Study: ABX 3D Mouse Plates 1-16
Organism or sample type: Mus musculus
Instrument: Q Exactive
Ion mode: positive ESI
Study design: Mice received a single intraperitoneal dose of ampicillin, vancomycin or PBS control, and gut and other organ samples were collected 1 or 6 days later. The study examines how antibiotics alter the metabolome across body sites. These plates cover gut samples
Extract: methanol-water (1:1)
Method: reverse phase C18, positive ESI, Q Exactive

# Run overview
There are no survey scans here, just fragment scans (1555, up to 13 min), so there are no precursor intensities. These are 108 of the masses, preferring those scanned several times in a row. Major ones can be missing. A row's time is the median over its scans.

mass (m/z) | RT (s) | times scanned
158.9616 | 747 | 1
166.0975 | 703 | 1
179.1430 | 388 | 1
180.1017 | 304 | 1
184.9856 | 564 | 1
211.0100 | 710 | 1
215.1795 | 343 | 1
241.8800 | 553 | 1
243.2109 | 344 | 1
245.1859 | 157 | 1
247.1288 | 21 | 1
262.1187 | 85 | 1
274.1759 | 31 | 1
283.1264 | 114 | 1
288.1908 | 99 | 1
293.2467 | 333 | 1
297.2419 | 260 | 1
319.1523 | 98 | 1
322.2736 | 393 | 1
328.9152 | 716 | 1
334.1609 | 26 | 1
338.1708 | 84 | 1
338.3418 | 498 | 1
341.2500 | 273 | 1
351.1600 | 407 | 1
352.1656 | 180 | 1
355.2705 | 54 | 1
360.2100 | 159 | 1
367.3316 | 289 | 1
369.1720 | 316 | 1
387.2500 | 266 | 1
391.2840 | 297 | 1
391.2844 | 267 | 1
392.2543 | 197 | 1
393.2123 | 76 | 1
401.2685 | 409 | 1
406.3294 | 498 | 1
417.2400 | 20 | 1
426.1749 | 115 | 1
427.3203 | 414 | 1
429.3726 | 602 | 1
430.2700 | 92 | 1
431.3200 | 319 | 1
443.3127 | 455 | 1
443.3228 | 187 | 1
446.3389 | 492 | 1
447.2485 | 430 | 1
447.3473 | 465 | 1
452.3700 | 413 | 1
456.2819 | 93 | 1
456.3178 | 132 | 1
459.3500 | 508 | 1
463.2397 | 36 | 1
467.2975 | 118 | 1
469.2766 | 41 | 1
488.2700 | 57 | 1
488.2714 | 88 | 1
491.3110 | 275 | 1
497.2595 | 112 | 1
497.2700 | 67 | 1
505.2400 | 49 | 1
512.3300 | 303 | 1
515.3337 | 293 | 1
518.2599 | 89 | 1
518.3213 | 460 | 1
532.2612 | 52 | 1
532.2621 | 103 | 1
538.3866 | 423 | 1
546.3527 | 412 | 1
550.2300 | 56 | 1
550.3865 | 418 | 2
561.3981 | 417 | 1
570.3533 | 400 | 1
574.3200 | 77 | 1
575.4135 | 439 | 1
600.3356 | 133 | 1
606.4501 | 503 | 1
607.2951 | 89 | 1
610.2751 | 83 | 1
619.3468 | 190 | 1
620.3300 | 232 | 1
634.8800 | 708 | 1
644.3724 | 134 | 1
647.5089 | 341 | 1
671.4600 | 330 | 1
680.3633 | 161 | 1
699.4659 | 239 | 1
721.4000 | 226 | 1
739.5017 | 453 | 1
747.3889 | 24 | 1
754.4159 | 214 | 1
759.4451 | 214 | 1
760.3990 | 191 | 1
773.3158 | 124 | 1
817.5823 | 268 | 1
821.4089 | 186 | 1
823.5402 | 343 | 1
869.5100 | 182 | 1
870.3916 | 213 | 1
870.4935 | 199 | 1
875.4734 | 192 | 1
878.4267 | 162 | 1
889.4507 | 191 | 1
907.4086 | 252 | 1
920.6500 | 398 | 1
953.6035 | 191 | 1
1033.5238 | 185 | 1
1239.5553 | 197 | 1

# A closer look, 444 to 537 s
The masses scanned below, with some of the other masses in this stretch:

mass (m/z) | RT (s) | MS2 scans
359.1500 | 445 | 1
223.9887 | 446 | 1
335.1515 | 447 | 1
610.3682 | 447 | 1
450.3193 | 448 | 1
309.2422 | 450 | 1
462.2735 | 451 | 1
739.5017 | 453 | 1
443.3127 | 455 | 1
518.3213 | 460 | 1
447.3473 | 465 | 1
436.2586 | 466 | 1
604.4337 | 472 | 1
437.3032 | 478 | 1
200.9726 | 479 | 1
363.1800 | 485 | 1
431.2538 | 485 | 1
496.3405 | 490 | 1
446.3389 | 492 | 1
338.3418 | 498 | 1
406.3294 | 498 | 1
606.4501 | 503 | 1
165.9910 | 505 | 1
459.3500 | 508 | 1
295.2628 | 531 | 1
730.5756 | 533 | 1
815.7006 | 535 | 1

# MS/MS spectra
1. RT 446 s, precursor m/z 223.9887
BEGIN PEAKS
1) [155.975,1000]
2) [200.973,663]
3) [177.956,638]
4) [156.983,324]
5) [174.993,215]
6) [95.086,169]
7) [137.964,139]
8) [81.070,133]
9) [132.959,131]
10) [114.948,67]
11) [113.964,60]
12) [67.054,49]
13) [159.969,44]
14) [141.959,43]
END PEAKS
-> Reads as inorganic or metal-containing ion.

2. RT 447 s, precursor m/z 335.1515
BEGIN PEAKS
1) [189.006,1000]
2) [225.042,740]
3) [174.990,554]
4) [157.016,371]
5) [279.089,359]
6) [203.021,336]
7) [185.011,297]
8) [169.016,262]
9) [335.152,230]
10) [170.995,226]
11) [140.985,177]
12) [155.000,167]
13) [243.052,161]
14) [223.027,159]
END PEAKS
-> Likely nickel adduct ion: NiC16H27N3O+.

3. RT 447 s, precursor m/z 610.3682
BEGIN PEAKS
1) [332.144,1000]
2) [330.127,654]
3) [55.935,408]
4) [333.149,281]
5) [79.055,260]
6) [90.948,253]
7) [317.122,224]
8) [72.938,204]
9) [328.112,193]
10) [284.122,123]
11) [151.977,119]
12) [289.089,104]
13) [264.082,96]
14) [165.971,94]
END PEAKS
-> Low-mass fragments fit 79.055 C6H7+. Formula: undetermined. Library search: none.

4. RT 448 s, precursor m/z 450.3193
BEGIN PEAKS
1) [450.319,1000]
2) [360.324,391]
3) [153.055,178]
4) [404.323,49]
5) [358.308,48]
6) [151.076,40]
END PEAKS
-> Best ion formula, uncertain: C24H45NNaO5+. A better scan would help confirm this.
Peak formulas, by exact mass:
- 450.319: precursor
- 360.324: C22H43NNaO+ (C2H2O4 lost)
- 358.308: C22H41NNaO+ (C2H4O4 lost)
- 153.055: C8H9O3+
- 151.076: C9H11O2+

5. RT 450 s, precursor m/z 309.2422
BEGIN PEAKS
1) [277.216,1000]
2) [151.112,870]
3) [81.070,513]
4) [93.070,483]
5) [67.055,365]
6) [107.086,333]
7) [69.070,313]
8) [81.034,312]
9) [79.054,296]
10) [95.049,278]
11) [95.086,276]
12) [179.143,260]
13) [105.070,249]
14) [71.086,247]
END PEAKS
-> Probably FA 18:3;O methyl ester, C19H32O3, as [M+H]+.
Peak formulas, by exact mass:
- 277.216: C18H29O2+ (CH4O lost)
- 179.143: C12H19O+
- 151.112: C10H15O+
- 107.086: C8H11+
- 105.070: C8H9+
- 95.086: C7H11+
- 95.049: C6H7O+
- 93.070: C7H9+
- 81.070: C6H9+
- 81.034: C5H5O+
- 79.054: C6H7+
- 71.086: C5H11+
- 69.070: C5H9+
- 67.055: C5H7+

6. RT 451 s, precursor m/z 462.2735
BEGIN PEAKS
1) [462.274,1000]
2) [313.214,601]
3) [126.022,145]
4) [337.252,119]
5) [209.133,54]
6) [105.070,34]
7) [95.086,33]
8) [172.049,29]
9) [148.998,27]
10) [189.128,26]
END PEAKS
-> Low-mass fragments fit 105.070 C8H9+, 95.086 C7H11+. Formula: undetermined. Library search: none.

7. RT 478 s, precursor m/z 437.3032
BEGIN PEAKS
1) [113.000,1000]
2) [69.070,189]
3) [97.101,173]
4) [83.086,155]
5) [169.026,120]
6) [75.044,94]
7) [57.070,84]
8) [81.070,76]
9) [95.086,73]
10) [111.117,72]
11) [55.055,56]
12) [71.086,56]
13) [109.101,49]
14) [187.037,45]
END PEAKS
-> Composition C27H42NaO3+; not identified further. This ion alone may not settle the call.
Peak formulas, by exact mass:
- 187.037: C9H8NaO3+
- 169.026: C9H6NaO2+
- 111.117: C8H15+
- 109.101: C8H13+
- 97.101: C7H13+
- 95.086: C7H11+
- 83.086: C6H11+
- 81.070: C6H9+
- 75.044: C3H7O2+
- 71.086: C5H11+
- 69.070: C5H9+
- 57.070: C4H9+
- 55.055: C4H7+

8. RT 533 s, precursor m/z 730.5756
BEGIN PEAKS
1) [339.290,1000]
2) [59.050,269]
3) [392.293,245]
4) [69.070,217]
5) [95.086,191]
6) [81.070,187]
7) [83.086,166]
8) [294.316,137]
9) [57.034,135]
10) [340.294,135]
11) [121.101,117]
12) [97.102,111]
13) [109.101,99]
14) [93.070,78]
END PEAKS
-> Composition C41H81NO7P+; not identified further. Class: Glycerophospholipids.
Peak formulas, by exact mass:
- 392.293: C20H43NO4P+
- 339.290: C21H39O3+
- 294.316: C20H40N+
- 121.101: C9H13+
- 109.101: C8H13+
- 97.102: C7H13+
- 95.086: C7H11+
- 93.070: C7H9+
- 83.086: C6H11+
- 81.070: C6H9+
- 69.070: C5H9+
- 59.050: C3H7O+
- 57.034: C3H5O+

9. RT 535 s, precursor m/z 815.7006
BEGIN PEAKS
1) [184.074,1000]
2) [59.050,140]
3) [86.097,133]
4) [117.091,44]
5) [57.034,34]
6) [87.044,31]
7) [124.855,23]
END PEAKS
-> SM 42:1;O2, C47H95N2O6P, [M+H]+; sphingomyelin by its class-specific fragments. Only the total of carbons and double bonds is known.
Peak formulas, by exact mass:
- 184.074: C5H15NO4P+
- 117.091: C6H13O2+
- 86.097: C5H12N+
- 59.050: C3H7O+

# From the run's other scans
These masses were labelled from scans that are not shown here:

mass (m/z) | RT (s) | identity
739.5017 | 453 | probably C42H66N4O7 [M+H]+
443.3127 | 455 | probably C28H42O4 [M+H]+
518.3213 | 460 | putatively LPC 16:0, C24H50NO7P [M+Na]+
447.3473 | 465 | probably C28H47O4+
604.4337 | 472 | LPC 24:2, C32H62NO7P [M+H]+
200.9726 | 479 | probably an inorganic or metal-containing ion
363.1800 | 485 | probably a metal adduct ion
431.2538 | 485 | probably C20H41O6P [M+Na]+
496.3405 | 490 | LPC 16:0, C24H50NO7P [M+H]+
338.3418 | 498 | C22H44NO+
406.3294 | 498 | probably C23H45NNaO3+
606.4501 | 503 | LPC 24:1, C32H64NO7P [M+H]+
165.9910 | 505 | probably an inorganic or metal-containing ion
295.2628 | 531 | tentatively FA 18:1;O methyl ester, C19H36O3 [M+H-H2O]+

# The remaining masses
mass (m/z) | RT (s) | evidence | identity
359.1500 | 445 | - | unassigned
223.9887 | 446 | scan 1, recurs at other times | probably an inorganic or metal-containing ion (perhaps background, or a peak's tail)
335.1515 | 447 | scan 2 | probably a nickel adduct ion
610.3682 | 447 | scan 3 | unassigned
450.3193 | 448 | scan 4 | tentatively C24H45NNaO5+
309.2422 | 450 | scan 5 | likely FA 18:3;O methyl ester, C19H32O3 [M+H]+
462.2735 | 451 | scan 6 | unassigned
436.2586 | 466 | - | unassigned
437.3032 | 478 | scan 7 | probably C27H42NaO3+
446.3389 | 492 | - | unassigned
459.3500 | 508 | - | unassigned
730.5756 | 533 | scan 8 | C41H81NO7P+
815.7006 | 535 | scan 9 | SM 42:1;O2, C47H95N2O6P [M+H]+